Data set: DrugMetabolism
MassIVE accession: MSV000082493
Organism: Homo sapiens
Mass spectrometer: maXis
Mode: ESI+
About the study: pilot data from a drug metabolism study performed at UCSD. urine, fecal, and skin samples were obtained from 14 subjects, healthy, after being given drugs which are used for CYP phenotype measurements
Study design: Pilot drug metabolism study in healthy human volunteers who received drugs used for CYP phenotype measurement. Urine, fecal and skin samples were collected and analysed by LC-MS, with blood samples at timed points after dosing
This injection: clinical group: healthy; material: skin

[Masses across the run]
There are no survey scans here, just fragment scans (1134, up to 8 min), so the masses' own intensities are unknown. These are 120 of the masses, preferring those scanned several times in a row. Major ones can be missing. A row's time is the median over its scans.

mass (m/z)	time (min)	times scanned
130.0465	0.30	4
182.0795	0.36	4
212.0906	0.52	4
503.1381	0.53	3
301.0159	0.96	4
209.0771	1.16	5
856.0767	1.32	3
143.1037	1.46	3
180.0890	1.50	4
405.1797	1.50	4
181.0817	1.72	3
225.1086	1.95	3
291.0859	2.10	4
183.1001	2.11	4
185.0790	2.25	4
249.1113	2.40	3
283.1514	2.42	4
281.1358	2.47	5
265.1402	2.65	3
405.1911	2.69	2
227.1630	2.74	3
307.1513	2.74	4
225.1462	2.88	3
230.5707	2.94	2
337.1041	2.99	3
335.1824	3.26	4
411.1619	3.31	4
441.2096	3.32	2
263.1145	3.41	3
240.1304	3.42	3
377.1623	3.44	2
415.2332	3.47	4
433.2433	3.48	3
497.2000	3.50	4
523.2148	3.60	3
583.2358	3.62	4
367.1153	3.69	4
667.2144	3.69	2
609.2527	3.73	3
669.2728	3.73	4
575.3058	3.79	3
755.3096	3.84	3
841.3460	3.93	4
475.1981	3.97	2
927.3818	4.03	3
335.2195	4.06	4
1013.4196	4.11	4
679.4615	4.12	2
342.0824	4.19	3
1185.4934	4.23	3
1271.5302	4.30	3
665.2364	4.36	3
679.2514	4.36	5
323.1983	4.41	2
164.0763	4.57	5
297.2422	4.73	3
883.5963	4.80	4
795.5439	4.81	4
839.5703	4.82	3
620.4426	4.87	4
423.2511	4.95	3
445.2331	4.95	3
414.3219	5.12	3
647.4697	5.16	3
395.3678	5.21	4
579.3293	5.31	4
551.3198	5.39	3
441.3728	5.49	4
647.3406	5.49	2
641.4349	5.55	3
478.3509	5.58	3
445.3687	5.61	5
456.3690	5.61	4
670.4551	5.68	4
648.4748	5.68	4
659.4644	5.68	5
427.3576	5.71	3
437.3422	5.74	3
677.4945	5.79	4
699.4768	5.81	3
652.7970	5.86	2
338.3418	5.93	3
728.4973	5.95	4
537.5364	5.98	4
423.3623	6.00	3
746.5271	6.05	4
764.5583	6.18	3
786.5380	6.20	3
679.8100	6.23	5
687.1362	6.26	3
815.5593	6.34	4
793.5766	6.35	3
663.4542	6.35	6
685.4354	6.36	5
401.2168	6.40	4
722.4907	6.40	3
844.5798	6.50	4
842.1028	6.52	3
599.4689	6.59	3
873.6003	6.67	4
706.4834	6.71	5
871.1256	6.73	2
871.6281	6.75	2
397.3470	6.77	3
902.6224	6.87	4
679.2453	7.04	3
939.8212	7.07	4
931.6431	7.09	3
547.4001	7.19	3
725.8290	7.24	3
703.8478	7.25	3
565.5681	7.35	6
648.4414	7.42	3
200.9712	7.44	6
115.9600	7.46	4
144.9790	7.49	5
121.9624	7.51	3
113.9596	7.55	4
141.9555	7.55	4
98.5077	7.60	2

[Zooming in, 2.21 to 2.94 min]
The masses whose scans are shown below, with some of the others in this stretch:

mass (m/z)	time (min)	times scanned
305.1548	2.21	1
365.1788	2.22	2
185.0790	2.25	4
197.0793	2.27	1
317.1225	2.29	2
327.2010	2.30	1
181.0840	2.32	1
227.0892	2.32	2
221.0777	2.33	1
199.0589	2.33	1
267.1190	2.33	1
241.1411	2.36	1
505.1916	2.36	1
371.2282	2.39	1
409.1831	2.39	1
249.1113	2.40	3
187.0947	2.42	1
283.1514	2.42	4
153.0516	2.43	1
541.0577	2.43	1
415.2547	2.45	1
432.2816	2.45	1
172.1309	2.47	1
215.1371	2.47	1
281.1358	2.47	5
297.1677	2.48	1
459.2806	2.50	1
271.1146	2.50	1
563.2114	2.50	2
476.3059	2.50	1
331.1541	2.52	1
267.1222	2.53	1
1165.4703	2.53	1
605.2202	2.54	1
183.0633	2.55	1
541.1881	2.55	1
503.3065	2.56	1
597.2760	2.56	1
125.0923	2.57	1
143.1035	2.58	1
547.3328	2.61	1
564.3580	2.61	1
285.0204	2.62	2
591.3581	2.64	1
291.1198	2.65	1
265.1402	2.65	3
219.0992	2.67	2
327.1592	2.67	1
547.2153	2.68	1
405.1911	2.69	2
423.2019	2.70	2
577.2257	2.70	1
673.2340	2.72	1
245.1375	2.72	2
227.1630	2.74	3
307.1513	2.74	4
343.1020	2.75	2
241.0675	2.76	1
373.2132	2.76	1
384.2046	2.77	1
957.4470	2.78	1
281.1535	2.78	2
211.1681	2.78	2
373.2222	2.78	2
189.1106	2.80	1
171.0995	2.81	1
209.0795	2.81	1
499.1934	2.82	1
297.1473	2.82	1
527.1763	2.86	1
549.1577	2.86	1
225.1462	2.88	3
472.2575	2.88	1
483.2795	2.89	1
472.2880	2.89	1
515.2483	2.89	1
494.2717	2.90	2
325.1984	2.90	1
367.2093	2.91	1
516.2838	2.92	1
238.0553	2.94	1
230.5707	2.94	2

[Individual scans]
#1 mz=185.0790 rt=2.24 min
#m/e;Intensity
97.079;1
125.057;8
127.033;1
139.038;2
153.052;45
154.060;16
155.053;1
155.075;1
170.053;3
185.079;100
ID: Composition C9H13O4+; not identified further.

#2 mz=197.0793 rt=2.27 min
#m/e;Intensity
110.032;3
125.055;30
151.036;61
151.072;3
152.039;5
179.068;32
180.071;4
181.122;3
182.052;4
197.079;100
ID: Composition C10H13O4+; not identified further. A better scan would help confirm this.

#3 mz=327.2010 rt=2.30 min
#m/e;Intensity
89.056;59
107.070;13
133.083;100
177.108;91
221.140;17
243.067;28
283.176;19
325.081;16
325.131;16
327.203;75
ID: Composition C14H31O8+; not identified further. Some main peaks are unassigned, so the spectrum may be mixed.

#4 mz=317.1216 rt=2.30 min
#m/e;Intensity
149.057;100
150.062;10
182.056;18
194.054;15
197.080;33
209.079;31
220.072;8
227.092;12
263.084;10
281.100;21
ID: Ion C14H21O8+, likely [M+H]+ of C14H20O8; structure open. (p = 0.85).
Fragment ions:
- 197.080: C10H13O4+
- 209.079: C11H13O4+
- 227.092: C11H15O5+
- 281.100: C14H17O6+

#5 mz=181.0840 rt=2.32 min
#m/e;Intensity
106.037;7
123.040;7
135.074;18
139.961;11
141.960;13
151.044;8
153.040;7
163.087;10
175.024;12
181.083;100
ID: Best ion formula, uncertain: C10H13O3+. A better scan would help confirm this.

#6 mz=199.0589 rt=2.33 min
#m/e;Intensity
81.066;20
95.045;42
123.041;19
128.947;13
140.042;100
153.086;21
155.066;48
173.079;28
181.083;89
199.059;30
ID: Composition C9H11O5+; not identified further. A better scan would help confirm this. Some main peaks are unassigned, so the spectrum may be mixed.

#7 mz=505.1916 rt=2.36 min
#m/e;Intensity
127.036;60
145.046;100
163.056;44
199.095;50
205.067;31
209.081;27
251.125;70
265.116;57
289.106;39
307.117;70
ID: Best ion formula, uncertain: C22H33O13+. A better scan would help confirm this. Some main peaks are unassigned, so the spectrum may be mixed.

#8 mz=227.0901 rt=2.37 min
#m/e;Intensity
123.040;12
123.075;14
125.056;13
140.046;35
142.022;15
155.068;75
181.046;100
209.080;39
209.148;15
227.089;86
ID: Ion C11H15O5+, likely [M+H]+ of C11H14O5; structure open.

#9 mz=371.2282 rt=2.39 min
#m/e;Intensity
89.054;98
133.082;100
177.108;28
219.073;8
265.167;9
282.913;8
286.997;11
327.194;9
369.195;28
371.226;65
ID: Composition C16H35O9+; not identified further. A better scan would help confirm this. Some main peaks are unassigned, so the spectrum may be mixed.

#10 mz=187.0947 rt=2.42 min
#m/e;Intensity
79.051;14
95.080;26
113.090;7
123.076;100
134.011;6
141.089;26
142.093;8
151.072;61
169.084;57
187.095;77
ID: Composition C9H15O4+; not identified further. A better scan would help confirm this.

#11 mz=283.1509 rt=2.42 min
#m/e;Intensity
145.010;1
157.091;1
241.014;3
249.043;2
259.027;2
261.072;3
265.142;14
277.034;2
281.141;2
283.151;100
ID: Best ion formula, uncertain: C15H23O5+. A better scan would help confirm this.

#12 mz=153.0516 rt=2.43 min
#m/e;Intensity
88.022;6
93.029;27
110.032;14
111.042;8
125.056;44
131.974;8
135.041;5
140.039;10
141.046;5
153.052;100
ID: Best ion formula, uncertain: C6H10NaO3+. A better scan would help confirm this.

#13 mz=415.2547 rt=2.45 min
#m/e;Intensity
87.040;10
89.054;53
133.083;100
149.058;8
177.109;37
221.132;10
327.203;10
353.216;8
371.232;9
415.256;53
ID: Best ion formula, uncertain: C18H39O10+. Some main peaks are unassigned, so the spectrum may be mixed.

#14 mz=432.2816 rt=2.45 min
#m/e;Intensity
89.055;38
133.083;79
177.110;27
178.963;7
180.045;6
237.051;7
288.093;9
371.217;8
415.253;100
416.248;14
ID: Tentatively Nonaethylene glycol, OCCOCCOCCOCCOCCOCCOCCOCCOCCO (C18H38O10, [M+NH4]+). Another ion of the same compound would help confirm this. (p = 0.55).
Fragment ions:
- 177.110: C8H17O4+
- 415.253: C18H39O10+
- 416.248: C17H38NO10+

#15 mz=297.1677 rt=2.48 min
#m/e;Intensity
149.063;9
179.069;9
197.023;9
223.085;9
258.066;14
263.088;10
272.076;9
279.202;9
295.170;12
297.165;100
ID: Best ion formula, uncertain: C14H26NaO5+. The call may need more than this one scan.

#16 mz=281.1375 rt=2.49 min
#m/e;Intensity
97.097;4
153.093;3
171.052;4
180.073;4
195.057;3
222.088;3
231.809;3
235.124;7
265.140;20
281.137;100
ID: Best ion formula, uncertain: C15H21O5+. A better scan would help confirm this.

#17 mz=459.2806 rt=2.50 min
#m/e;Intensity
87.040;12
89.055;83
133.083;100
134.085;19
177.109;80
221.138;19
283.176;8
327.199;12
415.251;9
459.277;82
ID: Composition C20H43O11+; not identified further. Some main peaks are unassigned, so the spectrum may be mixed.

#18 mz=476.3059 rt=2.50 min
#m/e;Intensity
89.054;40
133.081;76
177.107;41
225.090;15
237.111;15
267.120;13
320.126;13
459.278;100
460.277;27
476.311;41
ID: Best ion formula, uncertain: C20H46NO11+. A better scan would help confirm this.

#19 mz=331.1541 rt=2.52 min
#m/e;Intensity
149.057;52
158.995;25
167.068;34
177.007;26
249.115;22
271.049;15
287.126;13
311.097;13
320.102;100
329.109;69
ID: Composition C19H23O5+; not identified further. A better scan would help confirm this. Some main peaks are unassigned, so the spectrum may be mixed.

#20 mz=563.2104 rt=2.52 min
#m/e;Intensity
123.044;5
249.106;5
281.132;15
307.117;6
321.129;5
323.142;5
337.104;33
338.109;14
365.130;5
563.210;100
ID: Best ion formula, uncertain: C28H35O12+. A better scan would help confirm this. (p = 0.80).
Fragment ions:
- 123.044: C7H7O2+
- 281.132: C22H17+
- 307.117: C16H19O6+
- 321.129: C17H21O6+
- 337.104: C20H17O5+
- 563.210: C28H35O12+ precursor

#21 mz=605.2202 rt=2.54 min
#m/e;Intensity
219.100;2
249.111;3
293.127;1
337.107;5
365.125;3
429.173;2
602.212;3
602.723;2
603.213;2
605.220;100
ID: Tentatively Lyoniresinol 9'-glucoside, COc1cc(C2c3c(cc(OC)c(O)c3OC)CC(CO)C2COC2OC(CO)C(O)C(O)C2O)cc(OC)c1O or a related isomer (C28H38O13, [M+Na]+). A better scan would help confirm this. (p = 0.54).
Fragment ions:
- 249.111: C14H17O4+
- 605.220: C28H38NaO13+ precursor

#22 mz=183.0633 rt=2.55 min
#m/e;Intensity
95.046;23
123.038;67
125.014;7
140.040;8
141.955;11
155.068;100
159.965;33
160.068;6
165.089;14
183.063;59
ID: Best ion formula, uncertain: C9H11O4+. A better scan would help confirm this.

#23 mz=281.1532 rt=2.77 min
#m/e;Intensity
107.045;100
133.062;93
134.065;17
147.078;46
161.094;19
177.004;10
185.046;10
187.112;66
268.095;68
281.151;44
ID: Best ion formula, uncertain: C19H21O2+. Another ion of the same compound would help confirm this. Some main peaks are unassigned, so the spectrum may be mixed.

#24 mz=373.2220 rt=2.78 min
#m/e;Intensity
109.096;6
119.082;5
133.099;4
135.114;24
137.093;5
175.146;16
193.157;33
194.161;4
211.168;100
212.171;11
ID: Ion C19H33O7+, likely [M+H]+ of C19H32O7; structure open. A better scan would help confirm this. (p = 0.75).
Fragment ions:
- 175.146: C13H19+
- 193.157: C13H21O+
- 211.168: C13H23O2+

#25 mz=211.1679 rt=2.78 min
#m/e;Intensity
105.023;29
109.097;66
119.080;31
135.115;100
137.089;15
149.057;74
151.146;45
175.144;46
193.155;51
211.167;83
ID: Ion C13H23O2+, likely [M+H]+ of C13H22O2; structure open.

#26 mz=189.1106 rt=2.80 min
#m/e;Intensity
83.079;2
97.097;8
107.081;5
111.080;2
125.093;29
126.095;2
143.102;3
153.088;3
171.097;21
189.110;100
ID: Composition C9H17O4+; not identified further. A better scan would help confirm this.

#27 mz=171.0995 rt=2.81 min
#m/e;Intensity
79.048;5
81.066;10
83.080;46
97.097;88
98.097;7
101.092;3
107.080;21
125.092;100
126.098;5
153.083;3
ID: Composition C9H15O3+; not identified further. A better scan would help confirm this. Some main peaks are unassigned, so the spectrum may be mixed.

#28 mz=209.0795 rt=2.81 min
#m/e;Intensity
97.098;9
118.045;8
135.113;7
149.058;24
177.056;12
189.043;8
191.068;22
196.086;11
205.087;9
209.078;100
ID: Composition C11H13O4+; not identified further. A better scan would help confirm this.

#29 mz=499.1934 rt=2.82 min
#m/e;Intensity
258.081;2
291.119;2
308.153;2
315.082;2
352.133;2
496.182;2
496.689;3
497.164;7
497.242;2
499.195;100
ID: Best ion formula, uncertain: C25H32NaO9+. Another ion of the same compound would help confirm this.

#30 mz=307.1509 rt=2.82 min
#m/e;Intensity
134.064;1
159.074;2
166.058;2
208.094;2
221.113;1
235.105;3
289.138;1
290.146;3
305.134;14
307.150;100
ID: Best ion formula, uncertain: C15H24NaO5+. A better scan would help confirm this.

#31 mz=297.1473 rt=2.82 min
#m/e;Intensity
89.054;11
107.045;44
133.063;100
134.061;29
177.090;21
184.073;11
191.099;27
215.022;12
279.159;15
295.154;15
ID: Composition C19H21O3+; not identified further. A better scan would help confirm this. Some main peaks are unassigned, so the spectrum may be mixed.

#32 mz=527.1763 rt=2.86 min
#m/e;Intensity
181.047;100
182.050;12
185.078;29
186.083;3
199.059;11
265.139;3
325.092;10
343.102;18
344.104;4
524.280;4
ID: Tentatively COc1cc(C(=O)OCC2OC(Oc3cc(OC)c(OC)c(OC)c3)C(O)C(O)C2O)cc(OC)c1O or a related isomer (C24H30O13, [M+H]+). (p = 0.53).
Fragment ions:
- 181.047: C9H9O4+
- 185.078: C9H13O4+
- 199.059: C9H11O5+
- 325.092: C15H17O8+
- 343.102: C15H19O9+
Structure candidates for C24H30O13 [M+H]+, most likely first:
- COc1cc(C(=O)OCC2OC(Oc3cc(OC)c(OC)c(OC)c3)C(O)C(O)C2O)cc(OC)c1O 12%
- COc1cc(OC)c(OC2OC(COC(=O)c3cc(OC)c(O)c(OC)c3)C(O)C(O)C2O)c(OC)c1 (in silico) 4%
- not listed 84%

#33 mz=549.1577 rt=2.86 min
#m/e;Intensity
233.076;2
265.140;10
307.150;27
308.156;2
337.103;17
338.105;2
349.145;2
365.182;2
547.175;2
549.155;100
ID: Appears at about the same time as scan 32, and the two masses fit one molecule, C24H30O13, as [M+H]+ there and [M+Na]+ here. That would make the ion C24H30NaO13+.
Fragment ions:
- 233.076: C11H14NaO4+
- 337.103: C18H18NaO5+
- 549.155: C24H30NaO13+ precursor

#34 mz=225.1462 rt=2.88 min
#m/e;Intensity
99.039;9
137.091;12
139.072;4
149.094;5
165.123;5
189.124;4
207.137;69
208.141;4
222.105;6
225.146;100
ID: Ion C13H21O3+, likely [M+H]+ of C13H20O3; structure open. A better scan would help confirm this. (p = 0.86).
Fragment ions:
- 149.094: C10H13O+
- 207.137: C13H19O2+
- 225.146: C13H21O3+ precursor

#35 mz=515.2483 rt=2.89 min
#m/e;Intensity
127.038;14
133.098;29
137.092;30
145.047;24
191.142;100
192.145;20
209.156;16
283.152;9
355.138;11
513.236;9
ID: Ion C25H39O11+, likely [M+H]+ of C25H38O11; structure open. A better scan would help confirm this. (p = 0.72).
Fragment ions:
- 127.038: C6H7O3+
- 191.142: C13H19O+
- 283.152: C15H23O5+
- 355.138: C17H23O8+

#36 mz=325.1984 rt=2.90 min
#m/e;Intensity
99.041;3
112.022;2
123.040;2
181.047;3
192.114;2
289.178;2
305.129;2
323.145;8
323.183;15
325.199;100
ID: Best ion formula, uncertain: C16H30NaO5+. A better scan would help confirm this.

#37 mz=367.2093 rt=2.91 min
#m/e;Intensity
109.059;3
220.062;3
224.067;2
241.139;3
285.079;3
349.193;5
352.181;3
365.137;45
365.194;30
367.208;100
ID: Best ion formula, uncertain: C20H31O6+. A better scan would help confirm this.

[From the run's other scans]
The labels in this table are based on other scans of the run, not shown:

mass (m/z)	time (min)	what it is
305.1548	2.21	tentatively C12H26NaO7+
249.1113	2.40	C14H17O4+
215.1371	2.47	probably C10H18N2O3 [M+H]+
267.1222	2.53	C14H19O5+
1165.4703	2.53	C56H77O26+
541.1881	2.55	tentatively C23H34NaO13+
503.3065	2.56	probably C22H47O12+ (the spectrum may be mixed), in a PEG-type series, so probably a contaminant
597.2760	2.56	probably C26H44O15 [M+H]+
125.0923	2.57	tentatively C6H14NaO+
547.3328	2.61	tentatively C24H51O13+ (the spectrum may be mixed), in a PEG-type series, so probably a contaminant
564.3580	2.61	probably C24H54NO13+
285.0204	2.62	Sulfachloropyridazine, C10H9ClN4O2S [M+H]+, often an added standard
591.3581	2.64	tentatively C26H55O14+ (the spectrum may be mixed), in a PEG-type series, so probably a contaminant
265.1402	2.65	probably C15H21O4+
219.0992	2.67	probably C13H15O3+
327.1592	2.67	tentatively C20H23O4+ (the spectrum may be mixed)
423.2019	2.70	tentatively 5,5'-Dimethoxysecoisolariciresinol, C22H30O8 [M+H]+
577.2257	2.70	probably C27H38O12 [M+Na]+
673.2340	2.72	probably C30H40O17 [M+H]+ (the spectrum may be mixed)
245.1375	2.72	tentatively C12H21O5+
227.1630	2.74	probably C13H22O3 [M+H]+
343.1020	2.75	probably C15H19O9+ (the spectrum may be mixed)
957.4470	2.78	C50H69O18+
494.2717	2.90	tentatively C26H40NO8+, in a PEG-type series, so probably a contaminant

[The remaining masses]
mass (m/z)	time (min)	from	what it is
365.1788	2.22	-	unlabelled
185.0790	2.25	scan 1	probably C9H13O4+
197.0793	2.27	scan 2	probably C10H13O4+
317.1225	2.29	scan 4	probably C14H20O8 [M+H]+
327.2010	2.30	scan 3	probably C14H31O8+ (the spectrum may be mixed), in a PEG-type series, so probably a contaminant
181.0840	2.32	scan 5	tentatively C10H13O3+
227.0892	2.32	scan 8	probably C11H14O5 [M+H]+
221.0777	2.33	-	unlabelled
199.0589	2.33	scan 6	probably C9H11O5+ (the spectrum may be mixed)
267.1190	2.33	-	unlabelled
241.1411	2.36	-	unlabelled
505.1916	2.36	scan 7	tentatively C22H33O13+ (the spectrum may be mixed)
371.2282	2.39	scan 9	probably C16H35O9+ (the spectrum may be mixed), in a PEG-type series, so probably a contaminant
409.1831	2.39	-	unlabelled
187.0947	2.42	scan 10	probably C9H15O4+
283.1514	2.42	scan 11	tentatively C15H23O5+
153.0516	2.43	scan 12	tentatively C6H10NaO3+
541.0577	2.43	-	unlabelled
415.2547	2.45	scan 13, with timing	probably [M+H]+ of the molecule that gives 432.2816 (tentatively Nonaethylene glycol), usually a lab contaminant
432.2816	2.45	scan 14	tentatively Nonaethylene glycol, C18H38O10 [M+NH4]+, usually a lab contaminant
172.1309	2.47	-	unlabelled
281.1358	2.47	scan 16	tentatively C15H21O5+
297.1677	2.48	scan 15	tentatively C14H26NaO5+
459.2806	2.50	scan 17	probably C20H43O11+ (the spectrum may be mixed), in a PEG-type series, so probably a contaminant
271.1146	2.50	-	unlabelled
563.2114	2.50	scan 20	tentatively C28H35O12+
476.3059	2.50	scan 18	tentatively C20H46NO11+
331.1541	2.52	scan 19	probably C19H23O5+ (the spectrum may be mixed)
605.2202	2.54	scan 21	tentatively Lyoniresinol 9'-glucoside or an isomer, C28H38O13 [M+Na]+
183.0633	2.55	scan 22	tentatively C9H11O4+
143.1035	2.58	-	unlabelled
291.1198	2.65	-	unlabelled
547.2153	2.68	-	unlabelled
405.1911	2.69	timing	probably [M+H-H2O]+ of the molecule that gives 423.2019 (tentatively 5,5'-Dimethoxysecoisolariciresinol)
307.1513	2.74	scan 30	tentatively C15H24NaO5+
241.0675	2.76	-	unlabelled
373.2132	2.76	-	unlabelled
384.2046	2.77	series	probably an ethoxylated polymer, in a series 44.026 Da apart in neutral mass
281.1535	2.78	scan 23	tentatively C19H21O2+ (the spectrum may be mixed)
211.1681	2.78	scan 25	probably C13H22O2 [M+H]+
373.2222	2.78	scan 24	probably C19H32O7 [M+H]+
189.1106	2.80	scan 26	probably C9H17O4+
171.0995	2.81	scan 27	probably C9H15O3+ (the spectrum may be mixed)
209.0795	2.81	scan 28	probably C11H13O4+
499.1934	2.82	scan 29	tentatively C25H32NaO9+
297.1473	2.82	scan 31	probably C19H21O3+ (the spectrum may be mixed)
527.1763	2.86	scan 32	tentatively COc1cc(C(=O)OCC2OC(Oc3cc(OC)c(OC)c(OC)c3)C(O)C(O)C2O)cc(OC)c1O or an isomer, C24H30O13 [M+H]+
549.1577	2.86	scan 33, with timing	probably [M+Na]+ of the molecule that gives 527.1763 (C24H30O13)
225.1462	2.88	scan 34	probably C13H20O3 [M+H]+
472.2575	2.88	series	probably an ethoxylated polymer, in a series 44.026 Da apart in neutral mass
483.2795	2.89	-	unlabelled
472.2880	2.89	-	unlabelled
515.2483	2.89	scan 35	probably C25H38O11 [M+H]+
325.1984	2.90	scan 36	tentatively C16H30NaO5+
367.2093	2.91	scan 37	tentatively C20H31O6+
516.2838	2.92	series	probably an ethoxylated polymer, in a series 44.026 Da apart in neutral mass
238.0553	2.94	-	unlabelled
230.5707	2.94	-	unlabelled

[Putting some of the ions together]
- At 2.45 min, 2 masses probably come from one molecule, tentatively Nonaethylene glycol (C18H38O10), usually a lab contaminant: 432.2816 [M+NH4]+ and 415.2547 [M+H]+.
- At 2.70 min, 2 masses probably come from one molecule, tentatively 5,5'-Dimethoxysecoisolariciresinol (C22H30O8): 423.2019 [M+H]+ and 405.1911 [M+H-H2O]+.
- At 2.86 min, 2 masses probably come from one molecule, tentatively COc1cc(C(=O)OCC2OC(Oc3cc(OC)c(OC)c(OC)c3)C(O)C(O)C2O)cc(OC)c1O or an isomer (C24H30O13): 527.1763 [M+H]+ and 549.1577 [M+Na]+.